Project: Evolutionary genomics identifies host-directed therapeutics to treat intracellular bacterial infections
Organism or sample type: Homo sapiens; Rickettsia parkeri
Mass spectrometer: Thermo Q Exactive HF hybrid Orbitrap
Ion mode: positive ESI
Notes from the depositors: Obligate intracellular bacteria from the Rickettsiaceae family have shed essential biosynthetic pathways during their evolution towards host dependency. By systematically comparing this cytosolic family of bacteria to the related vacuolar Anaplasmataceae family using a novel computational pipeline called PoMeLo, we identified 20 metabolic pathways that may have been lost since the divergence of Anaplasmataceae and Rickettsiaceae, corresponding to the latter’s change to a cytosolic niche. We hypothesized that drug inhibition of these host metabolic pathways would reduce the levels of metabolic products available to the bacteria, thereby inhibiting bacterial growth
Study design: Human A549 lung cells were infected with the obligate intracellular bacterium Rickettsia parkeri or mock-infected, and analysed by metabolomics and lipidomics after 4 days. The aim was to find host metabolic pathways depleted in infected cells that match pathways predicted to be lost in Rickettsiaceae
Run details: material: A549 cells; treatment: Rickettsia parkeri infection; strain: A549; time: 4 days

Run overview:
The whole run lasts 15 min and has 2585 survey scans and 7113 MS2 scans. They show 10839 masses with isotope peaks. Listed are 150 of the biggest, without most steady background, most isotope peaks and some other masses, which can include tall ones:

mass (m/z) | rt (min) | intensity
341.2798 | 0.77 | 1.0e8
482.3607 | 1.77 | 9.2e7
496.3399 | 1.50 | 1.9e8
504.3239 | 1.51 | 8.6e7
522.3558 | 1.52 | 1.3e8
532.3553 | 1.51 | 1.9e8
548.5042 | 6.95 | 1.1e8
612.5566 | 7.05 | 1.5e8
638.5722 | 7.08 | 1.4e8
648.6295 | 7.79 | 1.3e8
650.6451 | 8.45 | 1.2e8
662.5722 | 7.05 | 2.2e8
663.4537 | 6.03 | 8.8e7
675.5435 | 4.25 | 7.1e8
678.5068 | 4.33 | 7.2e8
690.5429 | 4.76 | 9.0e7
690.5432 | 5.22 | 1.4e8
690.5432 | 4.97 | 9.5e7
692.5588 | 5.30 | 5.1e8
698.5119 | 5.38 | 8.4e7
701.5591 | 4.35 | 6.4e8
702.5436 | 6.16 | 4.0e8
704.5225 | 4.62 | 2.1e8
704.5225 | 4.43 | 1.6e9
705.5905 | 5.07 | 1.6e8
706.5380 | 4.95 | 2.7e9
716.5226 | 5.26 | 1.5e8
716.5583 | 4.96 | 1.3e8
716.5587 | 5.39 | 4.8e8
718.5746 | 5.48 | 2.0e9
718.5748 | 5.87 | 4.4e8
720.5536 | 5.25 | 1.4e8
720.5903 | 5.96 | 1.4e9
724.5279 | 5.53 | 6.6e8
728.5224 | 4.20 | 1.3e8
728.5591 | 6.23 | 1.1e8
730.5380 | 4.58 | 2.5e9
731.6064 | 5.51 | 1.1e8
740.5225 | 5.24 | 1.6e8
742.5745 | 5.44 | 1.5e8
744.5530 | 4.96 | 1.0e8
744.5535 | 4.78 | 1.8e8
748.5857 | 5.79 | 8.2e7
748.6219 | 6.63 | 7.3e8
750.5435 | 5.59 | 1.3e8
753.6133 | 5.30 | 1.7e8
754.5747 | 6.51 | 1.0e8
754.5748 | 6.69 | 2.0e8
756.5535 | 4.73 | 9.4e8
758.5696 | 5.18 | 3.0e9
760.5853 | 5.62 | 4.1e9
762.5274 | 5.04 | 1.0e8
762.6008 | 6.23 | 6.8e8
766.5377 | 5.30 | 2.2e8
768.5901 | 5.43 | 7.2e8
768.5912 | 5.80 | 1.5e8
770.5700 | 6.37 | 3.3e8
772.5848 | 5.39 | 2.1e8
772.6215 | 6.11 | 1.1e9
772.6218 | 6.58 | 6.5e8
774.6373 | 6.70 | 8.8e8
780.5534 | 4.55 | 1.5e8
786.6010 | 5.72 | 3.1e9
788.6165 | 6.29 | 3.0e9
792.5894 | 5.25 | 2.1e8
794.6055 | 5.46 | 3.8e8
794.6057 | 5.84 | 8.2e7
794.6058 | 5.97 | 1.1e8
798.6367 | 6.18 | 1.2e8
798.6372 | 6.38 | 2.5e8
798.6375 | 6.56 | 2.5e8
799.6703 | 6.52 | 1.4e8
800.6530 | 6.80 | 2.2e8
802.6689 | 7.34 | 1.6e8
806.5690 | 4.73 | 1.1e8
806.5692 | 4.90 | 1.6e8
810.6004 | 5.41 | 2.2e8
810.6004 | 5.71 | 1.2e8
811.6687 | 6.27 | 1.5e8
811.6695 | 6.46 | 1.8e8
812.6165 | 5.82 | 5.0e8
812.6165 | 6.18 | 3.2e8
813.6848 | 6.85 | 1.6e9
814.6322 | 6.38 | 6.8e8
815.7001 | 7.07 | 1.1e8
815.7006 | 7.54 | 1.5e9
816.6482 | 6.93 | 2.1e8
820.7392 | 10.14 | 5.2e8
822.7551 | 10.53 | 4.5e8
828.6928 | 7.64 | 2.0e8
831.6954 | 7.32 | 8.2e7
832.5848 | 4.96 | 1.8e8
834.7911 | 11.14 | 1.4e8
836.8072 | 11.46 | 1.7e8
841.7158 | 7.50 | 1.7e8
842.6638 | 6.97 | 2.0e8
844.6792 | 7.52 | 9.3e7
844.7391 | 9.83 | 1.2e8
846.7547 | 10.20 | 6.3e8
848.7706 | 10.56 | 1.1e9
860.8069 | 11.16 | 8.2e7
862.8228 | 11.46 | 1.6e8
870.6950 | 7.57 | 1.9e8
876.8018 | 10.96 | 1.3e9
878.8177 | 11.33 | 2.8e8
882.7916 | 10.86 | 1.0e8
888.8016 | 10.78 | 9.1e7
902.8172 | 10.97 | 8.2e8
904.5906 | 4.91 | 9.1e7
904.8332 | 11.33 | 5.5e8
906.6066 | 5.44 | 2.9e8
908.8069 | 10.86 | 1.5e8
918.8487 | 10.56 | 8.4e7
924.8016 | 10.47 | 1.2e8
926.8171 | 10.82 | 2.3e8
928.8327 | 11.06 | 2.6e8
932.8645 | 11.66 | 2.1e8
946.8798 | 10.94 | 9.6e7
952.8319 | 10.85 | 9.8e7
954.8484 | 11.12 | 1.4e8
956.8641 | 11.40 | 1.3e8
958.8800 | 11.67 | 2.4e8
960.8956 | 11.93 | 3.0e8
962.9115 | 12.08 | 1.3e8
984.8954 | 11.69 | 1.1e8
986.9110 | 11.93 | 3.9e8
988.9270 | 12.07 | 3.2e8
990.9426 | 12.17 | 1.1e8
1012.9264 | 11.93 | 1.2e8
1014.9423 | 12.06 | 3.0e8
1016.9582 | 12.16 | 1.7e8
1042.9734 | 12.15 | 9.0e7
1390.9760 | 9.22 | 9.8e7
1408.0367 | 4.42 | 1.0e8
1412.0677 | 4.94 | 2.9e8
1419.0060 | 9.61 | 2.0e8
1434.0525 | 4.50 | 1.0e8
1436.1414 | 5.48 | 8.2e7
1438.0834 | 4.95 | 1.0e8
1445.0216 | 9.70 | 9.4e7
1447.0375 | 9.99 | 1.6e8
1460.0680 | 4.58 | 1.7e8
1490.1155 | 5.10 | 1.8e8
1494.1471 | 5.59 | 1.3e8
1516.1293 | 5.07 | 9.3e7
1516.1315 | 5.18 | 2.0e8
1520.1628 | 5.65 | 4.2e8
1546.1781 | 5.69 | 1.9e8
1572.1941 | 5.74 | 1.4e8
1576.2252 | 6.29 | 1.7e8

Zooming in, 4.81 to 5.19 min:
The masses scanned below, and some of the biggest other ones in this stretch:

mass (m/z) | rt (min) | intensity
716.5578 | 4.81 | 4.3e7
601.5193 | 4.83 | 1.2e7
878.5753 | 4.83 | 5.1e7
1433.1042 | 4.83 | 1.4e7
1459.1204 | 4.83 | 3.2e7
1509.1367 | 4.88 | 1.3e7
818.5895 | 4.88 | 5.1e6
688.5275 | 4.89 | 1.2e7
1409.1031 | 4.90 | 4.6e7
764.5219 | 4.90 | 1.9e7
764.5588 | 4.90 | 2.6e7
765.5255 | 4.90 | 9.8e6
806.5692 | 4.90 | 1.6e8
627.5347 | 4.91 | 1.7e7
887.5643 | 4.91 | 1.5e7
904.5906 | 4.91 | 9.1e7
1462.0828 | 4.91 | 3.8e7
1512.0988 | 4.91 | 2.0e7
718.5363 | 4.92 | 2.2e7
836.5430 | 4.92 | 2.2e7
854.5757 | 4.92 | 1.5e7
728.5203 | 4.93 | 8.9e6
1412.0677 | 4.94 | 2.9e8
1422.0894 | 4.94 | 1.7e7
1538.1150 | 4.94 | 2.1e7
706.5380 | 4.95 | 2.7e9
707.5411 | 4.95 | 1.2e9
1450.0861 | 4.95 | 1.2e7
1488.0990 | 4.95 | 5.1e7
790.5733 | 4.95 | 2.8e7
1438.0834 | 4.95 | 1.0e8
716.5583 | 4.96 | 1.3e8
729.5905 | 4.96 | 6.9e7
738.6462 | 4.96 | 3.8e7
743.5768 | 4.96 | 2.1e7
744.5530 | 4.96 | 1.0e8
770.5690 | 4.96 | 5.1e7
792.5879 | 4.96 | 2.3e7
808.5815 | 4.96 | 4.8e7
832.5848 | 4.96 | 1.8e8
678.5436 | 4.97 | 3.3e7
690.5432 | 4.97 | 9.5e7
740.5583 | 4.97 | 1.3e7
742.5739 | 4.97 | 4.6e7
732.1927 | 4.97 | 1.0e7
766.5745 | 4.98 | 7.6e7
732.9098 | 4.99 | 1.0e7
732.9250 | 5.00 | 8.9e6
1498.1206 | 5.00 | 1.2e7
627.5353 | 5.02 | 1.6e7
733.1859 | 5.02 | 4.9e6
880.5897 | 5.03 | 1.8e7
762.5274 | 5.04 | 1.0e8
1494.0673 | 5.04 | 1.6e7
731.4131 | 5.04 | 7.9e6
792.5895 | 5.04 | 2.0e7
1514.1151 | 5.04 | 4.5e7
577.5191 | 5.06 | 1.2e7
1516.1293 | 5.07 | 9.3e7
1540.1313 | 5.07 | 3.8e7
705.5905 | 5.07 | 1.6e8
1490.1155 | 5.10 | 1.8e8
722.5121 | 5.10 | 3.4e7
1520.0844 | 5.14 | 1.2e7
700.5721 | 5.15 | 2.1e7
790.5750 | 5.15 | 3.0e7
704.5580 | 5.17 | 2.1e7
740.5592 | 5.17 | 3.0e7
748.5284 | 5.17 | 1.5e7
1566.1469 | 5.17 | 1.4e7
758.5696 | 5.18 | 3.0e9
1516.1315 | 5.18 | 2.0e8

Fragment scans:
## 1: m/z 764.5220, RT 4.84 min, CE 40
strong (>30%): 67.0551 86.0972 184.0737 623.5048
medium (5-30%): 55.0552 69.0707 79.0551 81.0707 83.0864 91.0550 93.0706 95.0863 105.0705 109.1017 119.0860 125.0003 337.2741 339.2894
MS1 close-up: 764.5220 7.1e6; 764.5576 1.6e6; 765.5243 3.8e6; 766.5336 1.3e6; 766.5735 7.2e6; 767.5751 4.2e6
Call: Best ion formula, uncertain: C43H75NO8P+. Likely class: Glycerophospholipids.
Peak formulas, by exact mass:
  m/z 184.0737 C5H15NO4P+
  m/z 125.0003 C2H6O4P+
  m/z 119.0860 C9H11+
  m/z 109.1017 C8H13+
  m/z 105.0705 C8H9+
  m/z 95.0863 C7H11+
  m/z 93.0706 C7H9+
  m/z 91.0550 C7H7+
  m/z 86.0972 C5H12N+
  m/z 83.0864 C6H11+
  m/z 81.0707 C6H9+
  m/z 79.0551 C6H7+
  m/z 69.0707 C5H9+
  m/z 67.0551 C5H7+
  m/z 55.0552 C4H7+

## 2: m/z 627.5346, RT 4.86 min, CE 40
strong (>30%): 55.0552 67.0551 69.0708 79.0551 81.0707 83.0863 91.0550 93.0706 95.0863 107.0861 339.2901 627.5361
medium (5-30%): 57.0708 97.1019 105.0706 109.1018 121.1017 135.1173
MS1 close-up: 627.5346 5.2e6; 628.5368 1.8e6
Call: Best ion formula, uncertain: C41H71O4+.
Peak formulas, by exact mass:
  m/z 627.5361 precursor
  m/z 135.1173 C10H15+
  m/z 121.1017 C9H13+
  m/z 109.1018 C8H13+
  m/z 107.0861 C8H11+
  m/z 105.0706 C8H9+
  m/z 97.1019 C7H13+
  m/z 95.0863 C7H11+
  m/z 93.0706 C7H9+
  m/z 91.0550 C7H7+
  m/z 83.0863 C6H11+
  m/z 81.0707 C6H9+
  m/z 79.0551 C6H7+
  m/z 69.0708 C5H9+
  m/z 67.0551 C5H7+
  m/z 57.0708 C4H9+
  m/z 55.0552 C4H7+

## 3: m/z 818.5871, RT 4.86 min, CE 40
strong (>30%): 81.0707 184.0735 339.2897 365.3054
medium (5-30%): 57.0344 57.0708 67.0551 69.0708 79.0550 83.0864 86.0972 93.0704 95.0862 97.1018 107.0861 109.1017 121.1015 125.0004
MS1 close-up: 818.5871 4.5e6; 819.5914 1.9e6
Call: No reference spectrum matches. Formula: undetermined. Low-mass fragments fit 121.1015 C9H13+, 109.1017 C8H13+, 107.0861 C8H11+, 97.1018 C7H13+, 95.0862 C7H11+, 93.0704 C7H9+, 86.0972 C5H12N+, 83.0864 C6H11+, 81.0707 C6H9+, 79.0550 C6H7+, 69.0708 C5H9+, 67.0551 C5H7+, 57.0708 C4H9+.

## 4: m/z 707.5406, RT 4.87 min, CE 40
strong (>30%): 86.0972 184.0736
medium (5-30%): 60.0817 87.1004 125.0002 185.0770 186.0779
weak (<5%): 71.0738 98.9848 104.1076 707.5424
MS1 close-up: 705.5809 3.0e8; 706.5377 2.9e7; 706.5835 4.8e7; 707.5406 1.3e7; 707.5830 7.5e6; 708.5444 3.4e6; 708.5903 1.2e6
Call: Lipid PC 30:0 (C38H76NO8P, [M+H]+); chains and positions are not fixed. The selected precursor is its M+1 isotope peak.

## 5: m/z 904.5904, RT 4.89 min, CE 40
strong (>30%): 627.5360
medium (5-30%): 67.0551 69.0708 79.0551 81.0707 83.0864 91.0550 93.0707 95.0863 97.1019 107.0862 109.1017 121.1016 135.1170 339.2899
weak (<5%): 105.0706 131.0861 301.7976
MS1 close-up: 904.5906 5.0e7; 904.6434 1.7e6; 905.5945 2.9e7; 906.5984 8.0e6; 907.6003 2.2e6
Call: Level 3: PI 38:4 | C47H83O13P | [M+NH4]+.
Peak formulas, by exact mass:
  m/z 135.1170 C10H15+
  m/z 121.1016 C9H13+
  m/z 109.1017 C8H13+
  m/z 107.0862 C8H11+
  m/z 97.1019 C7H13+
  m/z 95.0863 C7H11+
  m/z 93.0707 C7H9+
  m/z 91.0550 C7H7+
  m/z 83.0864 C6H11+
  m/z 81.0707 C6H9+
  m/z 79.0551 C6H7+
  m/z 69.0708 C5H9+
  m/z 67.0551 C5H7+

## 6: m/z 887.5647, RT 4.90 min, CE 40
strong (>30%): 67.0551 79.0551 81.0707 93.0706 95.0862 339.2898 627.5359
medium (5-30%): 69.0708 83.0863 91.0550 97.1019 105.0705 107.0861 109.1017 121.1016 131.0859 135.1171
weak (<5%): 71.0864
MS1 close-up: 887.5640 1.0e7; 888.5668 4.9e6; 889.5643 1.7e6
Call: Appears at about the same time as scan 5, and together they fit one molecule, C47H83O13P, as [M+NH4]+ there and [M+H]+ here. That would make the ion C47H84O13P+.
Peak formulas, by exact mass:
  m/z 135.1171 C10H15+
  m/z 131.0859 C10H11+
  m/z 121.1016 C9H13+
  m/z 109.1017 C8H13+
  m/z 107.0861 C8H11+
  m/z 105.0705 C8H9+
  m/z 97.1019 C7H13+
  m/z 95.0862 C7H11+
  m/z 93.0706 C7H9+
  m/z 91.0550 C7H7+
  m/z 83.0863 C6H11+
  m/z 81.0707 C6H9+
  m/z 79.0551 C6H7+
  m/z 71.0864 C5H11+
  m/z 69.0708 C5H9+
  m/z 67.0551 C5H7+

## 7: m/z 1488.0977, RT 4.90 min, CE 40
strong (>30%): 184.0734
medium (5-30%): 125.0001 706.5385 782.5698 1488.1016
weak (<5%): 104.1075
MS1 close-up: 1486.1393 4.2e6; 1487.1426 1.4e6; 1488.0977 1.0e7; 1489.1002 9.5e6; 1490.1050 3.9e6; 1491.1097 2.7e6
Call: Best ion formula, uncertain: C82H157N2O16P2+.
Peak formulas, by exact mass:
  m/z 1488.1016 precursor
  m/z 125.0001 C2H6O4P+

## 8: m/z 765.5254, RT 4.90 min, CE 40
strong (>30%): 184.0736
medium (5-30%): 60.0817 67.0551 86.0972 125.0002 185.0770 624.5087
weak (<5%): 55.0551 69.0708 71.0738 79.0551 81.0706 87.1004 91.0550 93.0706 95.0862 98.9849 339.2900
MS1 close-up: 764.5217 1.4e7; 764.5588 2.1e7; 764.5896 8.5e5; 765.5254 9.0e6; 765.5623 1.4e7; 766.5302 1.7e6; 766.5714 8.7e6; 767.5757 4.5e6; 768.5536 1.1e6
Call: Best ion formula, uncertain: C43H75NO8P+. Likely class: Glycerophospholipids. The selected precursor is its M+1 isotope peak. The spectrum may be mixed.

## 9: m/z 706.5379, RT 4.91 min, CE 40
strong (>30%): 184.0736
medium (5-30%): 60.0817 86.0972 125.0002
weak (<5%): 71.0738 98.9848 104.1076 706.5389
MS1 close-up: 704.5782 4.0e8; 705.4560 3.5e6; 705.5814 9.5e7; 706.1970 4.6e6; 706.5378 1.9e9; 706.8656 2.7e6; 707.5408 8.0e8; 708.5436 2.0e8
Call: Lipid: PC 30:0 (C38H76NO8P, [M+H]+).
Peak formulas, by exact mass:
  m/z 706.5389 precursor
  m/z 184.0736 C5H15NO4P+
  m/z 125.0002 C2H6O4P+
  m/z 86.0972 C5H12N+
  m/z 60.0817 C3H10N+

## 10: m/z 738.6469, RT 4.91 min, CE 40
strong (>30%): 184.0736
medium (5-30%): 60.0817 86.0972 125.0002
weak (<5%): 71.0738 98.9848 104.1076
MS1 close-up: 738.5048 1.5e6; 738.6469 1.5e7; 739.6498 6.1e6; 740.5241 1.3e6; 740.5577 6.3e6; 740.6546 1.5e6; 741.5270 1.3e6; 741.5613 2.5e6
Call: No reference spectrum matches. Formula: undetermined. Low-mass fragments fit 86.0972 C5H12N+, 60.0817 C3H10N+.

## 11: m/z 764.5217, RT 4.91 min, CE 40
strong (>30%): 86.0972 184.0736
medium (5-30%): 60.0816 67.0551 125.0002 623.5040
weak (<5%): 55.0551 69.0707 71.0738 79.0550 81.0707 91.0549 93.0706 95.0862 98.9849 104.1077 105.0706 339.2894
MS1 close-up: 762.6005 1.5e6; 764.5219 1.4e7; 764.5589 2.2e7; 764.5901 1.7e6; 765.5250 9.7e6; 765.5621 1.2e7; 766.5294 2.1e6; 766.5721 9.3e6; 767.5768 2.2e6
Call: Best ion formula, uncertain: C43H75NO8P+. Likely class: Glycerophospholipids. The spectrum may be mixed.
Peak formulas, by exact mass:
  m/z 184.0736 C5H15NO4P+
  m/z 125.0002 C2H6O4P+
  m/z 91.0549 C7H7+
  m/z 86.0972 C5H12N+
  m/z 67.0551 C5H7+
  m/z 60.0816 C3H10N+

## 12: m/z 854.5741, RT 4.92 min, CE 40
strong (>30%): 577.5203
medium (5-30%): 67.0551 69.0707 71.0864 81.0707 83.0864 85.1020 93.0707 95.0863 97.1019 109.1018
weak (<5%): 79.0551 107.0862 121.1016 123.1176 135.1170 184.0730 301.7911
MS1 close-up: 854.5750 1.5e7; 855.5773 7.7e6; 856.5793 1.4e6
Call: Composition C43H85NO13P+; not identified further.

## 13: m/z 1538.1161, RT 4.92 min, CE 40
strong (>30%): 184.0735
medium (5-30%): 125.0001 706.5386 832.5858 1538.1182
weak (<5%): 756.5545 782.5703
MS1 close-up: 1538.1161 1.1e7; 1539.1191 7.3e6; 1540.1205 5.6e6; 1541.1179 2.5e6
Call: Probably PC 34:2, C42H80NO8P, as [2M+Na]+. This ion alone may not settle the call.

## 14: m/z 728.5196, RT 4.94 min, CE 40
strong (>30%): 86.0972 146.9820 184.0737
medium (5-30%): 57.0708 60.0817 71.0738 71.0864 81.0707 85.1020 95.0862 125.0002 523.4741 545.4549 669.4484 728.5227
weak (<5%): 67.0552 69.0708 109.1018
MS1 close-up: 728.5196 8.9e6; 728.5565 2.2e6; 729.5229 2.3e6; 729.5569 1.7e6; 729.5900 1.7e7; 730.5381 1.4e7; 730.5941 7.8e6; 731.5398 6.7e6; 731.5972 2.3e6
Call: Elutes with scan 9, and together they fit one molecule, C38H76NO8P, as [M+H]+ there and [M+Na]+ here. So this ion is probably C38H76NNaO8P+.
Peak formulas, by exact mass:
  m/z 728.5227 precursor
  m/z 669.4484 C35H67NaO8P+
  m/z 146.9820 C2H5NaO4P+
  m/z 95.0862 C7H11+
  m/z 86.0972 C5H12N+
  m/z 85.1020 C6H13+
  m/z 81.0707 C6H9+
  m/z 71.0864 C5H11+
  m/z 67.0552 C5H7+
  m/z 60.0817 C3H10N+
  m/z 57.0708 C4H9+

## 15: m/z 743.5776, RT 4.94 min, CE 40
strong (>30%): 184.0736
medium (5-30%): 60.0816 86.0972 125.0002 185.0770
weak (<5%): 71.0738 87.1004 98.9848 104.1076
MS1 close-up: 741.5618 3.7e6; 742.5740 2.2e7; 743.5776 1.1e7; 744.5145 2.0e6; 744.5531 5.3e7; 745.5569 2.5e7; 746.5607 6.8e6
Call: Probably PC O-34:3, C42H80NO7P, as [M+H]+. The selected precursor is its M+1 isotope peak.

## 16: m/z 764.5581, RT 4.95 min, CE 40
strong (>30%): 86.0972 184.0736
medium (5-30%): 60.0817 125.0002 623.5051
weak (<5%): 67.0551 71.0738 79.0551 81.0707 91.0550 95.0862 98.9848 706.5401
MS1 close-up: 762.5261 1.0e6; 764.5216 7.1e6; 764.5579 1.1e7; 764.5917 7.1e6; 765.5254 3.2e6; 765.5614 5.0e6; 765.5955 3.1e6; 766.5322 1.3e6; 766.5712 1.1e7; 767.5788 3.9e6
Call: Probably PC O-36:6, C44H78NO7P, as [M+H]+. The spectrum may be mixed.
Peak formulas, by exact mass:
  m/z 184.0736 C5H15NO4P+
  m/z 125.0002 C2H6O4P+
  m/z 86.0972 C5H12N+
  m/z 60.0817 C3H10N+

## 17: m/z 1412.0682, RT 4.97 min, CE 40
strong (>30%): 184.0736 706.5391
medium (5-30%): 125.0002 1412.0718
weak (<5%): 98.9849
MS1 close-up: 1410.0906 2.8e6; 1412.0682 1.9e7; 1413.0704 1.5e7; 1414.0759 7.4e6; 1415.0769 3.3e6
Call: Elutes with scan 9, and together they fit one molecule, C38H76NO8P, as [M+H]+ there and [2M+H]+ here. The ion is then C76H153N2O16P2+.
Peak formulas, by exact mass:
  m/z 1412.0718 precursor
  m/z 184.0736 C5H15NO4P+
  m/z 125.0002 C2H6O4P+
  m/z 98.9849 H4O4P+

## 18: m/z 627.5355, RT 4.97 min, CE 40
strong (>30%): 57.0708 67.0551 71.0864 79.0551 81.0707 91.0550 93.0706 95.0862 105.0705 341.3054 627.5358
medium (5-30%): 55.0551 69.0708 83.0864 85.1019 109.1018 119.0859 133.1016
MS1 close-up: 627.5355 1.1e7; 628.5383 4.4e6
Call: Best ion formula, uncertain: C41H71O4+.
Peak formulas, by exact mass:
  m/z 627.5358 precursor
  m/z 133.1016 C10H13+
  m/z 119.0859 C9H11+
  m/z 109.1018 C8H13+
  m/z 105.0705 C8H9+
  m/z 95.0862 C7H11+
  m/z 93.0706 C7H9+
  m/z 91.0550 C7H7+
  m/z 85.1019 C6H13+
  m/z 83.0864 C6H11+
  m/z 81.0707 C6H9+
  m/z 79.0551 C6H7+
  m/z 71.0864 C5H11+
  m/z 69.0708 C5H9+
  m/z 67.0551 C5H7+
  m/z 57.0708 C4H9+
  m/z 55.0551 C4H7+

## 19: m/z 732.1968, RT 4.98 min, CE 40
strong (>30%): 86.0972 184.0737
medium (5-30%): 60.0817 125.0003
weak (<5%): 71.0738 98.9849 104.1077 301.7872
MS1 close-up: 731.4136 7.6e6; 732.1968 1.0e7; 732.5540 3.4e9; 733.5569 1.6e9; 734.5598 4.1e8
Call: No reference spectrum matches. Formula: undetermined. Low-mass fragments fit 86.0972 C5H12N+, 60.0817 C3H10N+. The spectrum may be mixed.

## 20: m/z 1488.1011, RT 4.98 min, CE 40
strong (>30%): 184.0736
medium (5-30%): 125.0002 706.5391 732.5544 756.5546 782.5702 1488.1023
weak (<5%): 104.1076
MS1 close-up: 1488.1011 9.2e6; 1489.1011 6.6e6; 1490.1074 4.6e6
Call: Best ion formula, uncertain: C82H157N2O16P2+.
Peak formulas, by exact mass:
  m/z 1488.1023 precursor
  m/z 184.0736 C5H15NO4P+
  m/z 125.0002 C2H6O4P+

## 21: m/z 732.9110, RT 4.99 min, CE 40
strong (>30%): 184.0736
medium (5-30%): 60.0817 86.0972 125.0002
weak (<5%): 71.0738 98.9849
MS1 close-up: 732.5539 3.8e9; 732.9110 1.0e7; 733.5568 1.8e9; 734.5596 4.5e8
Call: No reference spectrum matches. Formula: undetermined. Low-mass fragments fit 86.0972 C5H12N+, 60.0817 C3H10N+. The spectrum may be mixed.

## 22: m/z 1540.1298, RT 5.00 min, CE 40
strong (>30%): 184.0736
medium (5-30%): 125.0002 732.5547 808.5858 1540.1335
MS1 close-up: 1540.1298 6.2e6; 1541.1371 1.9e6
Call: Best ion formula, uncertain: C86H161N2O16P2+.
Peak formulas, by exact mass:
  m/z 1540.1335 precursor
  m/z 184.0736 C5H15NO4P+
  m/z 125.0002 C2H6O4P+

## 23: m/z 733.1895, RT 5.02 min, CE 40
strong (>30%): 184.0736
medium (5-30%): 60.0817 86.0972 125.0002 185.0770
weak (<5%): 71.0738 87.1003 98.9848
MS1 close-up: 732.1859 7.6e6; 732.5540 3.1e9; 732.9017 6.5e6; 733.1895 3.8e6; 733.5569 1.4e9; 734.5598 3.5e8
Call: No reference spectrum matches. Formula: undetermined. Low-mass fragments fit 86.0972 C5H12N+, 60.0817 C3H10N+. The spectrum may be mixed.

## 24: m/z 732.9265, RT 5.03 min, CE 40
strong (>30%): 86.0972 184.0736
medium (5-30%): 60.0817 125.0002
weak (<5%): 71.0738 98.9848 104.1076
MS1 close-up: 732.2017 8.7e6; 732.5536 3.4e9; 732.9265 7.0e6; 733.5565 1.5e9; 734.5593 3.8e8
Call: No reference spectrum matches. Formula: undetermined. Low-mass fragments fit 86.0972 C5H12N+, 60.0817 C3H10N+. The spectrum may be mixed.

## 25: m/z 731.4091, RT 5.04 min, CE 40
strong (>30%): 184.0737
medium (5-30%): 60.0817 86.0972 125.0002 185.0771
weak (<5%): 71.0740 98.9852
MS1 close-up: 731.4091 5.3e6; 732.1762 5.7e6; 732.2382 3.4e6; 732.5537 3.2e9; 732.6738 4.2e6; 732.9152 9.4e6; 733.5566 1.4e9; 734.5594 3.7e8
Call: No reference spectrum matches. Formula: undetermined. Low-mass fragments fit 86.0972 C5H12N+, 60.0817 C3H10N+.

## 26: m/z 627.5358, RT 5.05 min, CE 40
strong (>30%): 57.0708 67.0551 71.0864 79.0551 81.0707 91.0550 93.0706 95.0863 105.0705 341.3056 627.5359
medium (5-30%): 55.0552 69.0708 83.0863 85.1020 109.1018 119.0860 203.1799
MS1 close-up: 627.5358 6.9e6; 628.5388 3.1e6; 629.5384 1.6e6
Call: Best ion formula, uncertain: C41H71O4+.
Peak formulas, by exact mass:
  m/z 627.5359 precursor
  m/z 203.1799 C15H23+
  m/z 119.0860 C9H11+
  m/z 109.1018 C8H13+
  m/z 105.0705 C8H9+
  m/z 95.0863 C7H11+
  m/z 93.0706 C7H9+
  m/z 91.0550 C7H7+
  m/z 85.1020 C6H13+
  m/z 83.0863 C6H11+
  m/z 81.0707 C6H9+
  m/z 79.0551 C6H7+
  m/z 71.0864 C5H11+
  m/z 69.0708 C5H9+
  m/z 67.0551 C5H7+
  m/z 57.0708 C4H9+
  m/z 55.0552 C4H7+

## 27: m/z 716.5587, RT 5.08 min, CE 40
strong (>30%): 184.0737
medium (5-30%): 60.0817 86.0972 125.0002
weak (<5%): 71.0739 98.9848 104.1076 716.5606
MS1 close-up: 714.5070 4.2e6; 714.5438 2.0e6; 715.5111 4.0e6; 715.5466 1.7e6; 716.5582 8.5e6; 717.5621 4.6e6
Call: Level 3: PC O-32:2 | C40H78NO7P | [M+H]+.
Peak formulas, by exact mass:
  m/z 716.5606 precursor
  m/z 184.0737 C5H15NO4P+
  m/z 125.0002 C2H6O4P+
  m/z 86.0972 C5H12N+
  m/z 60.0817 C3H10N+

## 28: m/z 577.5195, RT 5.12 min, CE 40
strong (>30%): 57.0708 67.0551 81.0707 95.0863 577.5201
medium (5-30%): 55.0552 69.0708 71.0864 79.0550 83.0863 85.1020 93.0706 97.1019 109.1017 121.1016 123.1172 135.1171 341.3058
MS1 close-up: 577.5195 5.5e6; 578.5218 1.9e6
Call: Composition C37H69O4+; not identified further. Likely class: Glycerolipids.
Peak formulas, by exact mass:
  m/z 577.5201 precursor
  m/z 135.1171 C10H15+
  m/z 123.1172 C9H15+
  m/z 121.1016 C9H13+
  m/z 109.1017 C8H13+
  m/z 97.1019 C7H13+
  m/z 95.0863 C7H11+
  m/z 93.0706 C7H9+
  m/z 85.1020 C6H13+
  m/z 83.0863 C6H11+
  m/z 81.0707 C6H9+
  m/z 79.0550 C6H7+
  m/z 71.0864 C5H11+
  m/z 69.0708 C5H9+
  m/z 67.0551 C5H7+
  m/z 57.0708 C4H9+
  m/z 55.0552 C4H7+

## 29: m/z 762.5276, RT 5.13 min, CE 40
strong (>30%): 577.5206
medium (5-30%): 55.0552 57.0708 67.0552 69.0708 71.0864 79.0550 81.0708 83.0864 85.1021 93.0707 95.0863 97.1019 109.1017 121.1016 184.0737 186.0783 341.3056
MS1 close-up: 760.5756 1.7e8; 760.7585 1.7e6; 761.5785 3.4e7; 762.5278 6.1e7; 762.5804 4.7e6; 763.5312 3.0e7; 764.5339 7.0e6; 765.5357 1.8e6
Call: Level 3: PS 34:1 | C40H76NO10P | [M+H]+. Only the total of carbons and double bonds is known.
Peak formulas, by exact mass:
  m/z 186.0783 C8H12NO4+
  m/z 121.1016 C9H13+
  m/z 109.1017 C8H13+
  m/z 97.1019 C7H13+
  m/z 95.0863 C7H11+
  m/z 93.0707 C7H9+
  m/z 85.1021 C6H13+
  m/z 83.0864 C6H11+
  m/z 81.0708 C6H9+
  m/z 79.0550 C6H7+
  m/z 71.0864 C5H11+
  m/z 69.0708 C5H9+
  m/z 67.0552 C5H7+
  m/z 57.0708 C4H9+
  m/z 55.0552 C4H7+

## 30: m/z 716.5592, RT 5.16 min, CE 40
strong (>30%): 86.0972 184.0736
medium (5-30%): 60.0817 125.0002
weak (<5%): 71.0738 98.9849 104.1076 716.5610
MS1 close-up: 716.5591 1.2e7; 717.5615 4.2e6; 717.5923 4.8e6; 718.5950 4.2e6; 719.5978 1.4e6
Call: [M+H]+ of PC O-32:2, C40H78NO7P (rule-based lipid annotation). Only the total of carbons and double bonds is known.
Peak formulas, by exact mass:
  m/z 716.5610 precursor
  m/z 184.0736 C5H15NO4P+
  m/z 125.0002 C2H6O4P+
  m/z 86.0972 C5H12N+
  m/z 60.0817 C3H10N+

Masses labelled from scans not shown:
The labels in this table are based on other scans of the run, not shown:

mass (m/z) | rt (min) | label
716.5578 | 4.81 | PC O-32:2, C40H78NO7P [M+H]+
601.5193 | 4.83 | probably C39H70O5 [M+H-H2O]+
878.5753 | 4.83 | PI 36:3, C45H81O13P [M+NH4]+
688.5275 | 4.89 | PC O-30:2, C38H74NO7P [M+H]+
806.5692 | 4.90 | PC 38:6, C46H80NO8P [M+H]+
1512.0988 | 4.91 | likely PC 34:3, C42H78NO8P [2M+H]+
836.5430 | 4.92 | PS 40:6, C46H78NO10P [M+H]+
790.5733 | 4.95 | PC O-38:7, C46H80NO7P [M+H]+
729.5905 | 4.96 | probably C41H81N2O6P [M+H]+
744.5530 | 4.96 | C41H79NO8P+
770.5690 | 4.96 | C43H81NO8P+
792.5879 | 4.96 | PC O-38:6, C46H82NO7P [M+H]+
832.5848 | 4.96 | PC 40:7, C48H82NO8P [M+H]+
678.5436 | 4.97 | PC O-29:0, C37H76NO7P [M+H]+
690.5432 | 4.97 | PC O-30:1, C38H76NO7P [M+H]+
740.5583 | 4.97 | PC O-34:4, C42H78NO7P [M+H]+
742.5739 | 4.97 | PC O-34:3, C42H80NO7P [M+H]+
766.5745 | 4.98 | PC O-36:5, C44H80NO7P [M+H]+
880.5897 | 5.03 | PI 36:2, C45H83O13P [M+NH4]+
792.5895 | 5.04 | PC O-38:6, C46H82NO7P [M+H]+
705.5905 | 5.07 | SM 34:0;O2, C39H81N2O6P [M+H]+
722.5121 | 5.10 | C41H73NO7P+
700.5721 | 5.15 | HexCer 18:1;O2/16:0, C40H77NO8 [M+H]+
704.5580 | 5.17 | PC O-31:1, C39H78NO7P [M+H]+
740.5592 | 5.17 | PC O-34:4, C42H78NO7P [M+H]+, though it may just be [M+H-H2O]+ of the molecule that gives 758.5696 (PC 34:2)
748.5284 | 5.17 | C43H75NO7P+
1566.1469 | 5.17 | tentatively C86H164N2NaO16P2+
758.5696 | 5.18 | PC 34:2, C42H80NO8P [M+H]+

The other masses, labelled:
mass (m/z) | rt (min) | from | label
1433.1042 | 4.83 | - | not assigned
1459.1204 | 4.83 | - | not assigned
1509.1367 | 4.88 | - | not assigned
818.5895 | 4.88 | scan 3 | not assigned
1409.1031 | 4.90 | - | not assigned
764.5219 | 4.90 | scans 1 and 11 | tentatively C43H75NO8P+
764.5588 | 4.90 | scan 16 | likely PC O-36:6, C44H78NO7P [M+H]+ (the spectrum may be mixed)
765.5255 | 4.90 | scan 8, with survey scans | probably an isotope peak of 764.5219
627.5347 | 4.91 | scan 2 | tentatively C41H71O4+
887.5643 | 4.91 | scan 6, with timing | probably [M+H]+ of the molecule that gives 904.5906 (PI 38:4)
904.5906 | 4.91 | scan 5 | PI 38:4, C47H83O13P [M+NH4]+
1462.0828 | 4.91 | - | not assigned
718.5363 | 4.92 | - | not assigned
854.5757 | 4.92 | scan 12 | probably C43H85NO13P+
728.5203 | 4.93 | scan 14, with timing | probably [M+Na]+ of the molecule that gives 706.5380 (PC 30:0)
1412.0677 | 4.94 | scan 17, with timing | probably [2M+H]+ of the molecule that gives 706.5380 (PC 30:0)
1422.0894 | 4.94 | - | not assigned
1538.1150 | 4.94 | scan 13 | likely PC 34:2, C42H80NO8P [2M+Na]+
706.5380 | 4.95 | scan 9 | PC 30:0, C38H76NO8P [M+H]+
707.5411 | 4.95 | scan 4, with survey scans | probably an isotope peak of 706.5380
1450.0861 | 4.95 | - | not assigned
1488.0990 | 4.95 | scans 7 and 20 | tentatively C82H157N2O16P2+
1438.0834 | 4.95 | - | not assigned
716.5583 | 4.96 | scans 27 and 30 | PC O-32:2, C40H78NO7P [M+H]+
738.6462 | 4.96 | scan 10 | not assigned
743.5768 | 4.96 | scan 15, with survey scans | probably an isotope peak of 742.5739
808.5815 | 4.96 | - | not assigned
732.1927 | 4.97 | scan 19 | not assigned
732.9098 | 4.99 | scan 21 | not assigned
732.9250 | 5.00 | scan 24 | not assigned
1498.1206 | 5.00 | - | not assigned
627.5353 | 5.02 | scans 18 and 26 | tentatively C41H71O4+
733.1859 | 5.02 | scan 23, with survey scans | probably an isotope peak of 732.1770
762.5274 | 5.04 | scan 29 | PS 34:1, C40H76NO10P [M+H]+
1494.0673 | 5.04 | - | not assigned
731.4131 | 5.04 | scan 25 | not assigned
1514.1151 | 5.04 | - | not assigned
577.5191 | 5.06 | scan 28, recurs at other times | C37H69O4+ (perhaps background, or a peak's tail)
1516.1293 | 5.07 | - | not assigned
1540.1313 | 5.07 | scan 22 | tentatively C86H161N2O16P2+
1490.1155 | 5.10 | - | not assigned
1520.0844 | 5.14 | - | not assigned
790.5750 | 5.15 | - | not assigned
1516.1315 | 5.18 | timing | probably [2M+H]+ of the molecule that gives 758.5696 (PC 34:2)

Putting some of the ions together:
- At 4.91 min, 2 masses probably come from one molecule, PI 38:4 (C47H83O13P): 904.5906 [M+NH4]+ and 887.5643 [M+H]+.
- At 4.95 min, 3 masses probably come from one molecule, PC 30:0 (C38H76NO8P): 706.5380 [M+H]+, 728.5203 [M+Na]+ and 1412.0677 [2M+H]+.
- At 5.18 min, 2 masses probably come from one molecule, PC 34:2 (C42H80NO8P): 758.5696 [M+H]+ and 1516.1315 [2M+H]+.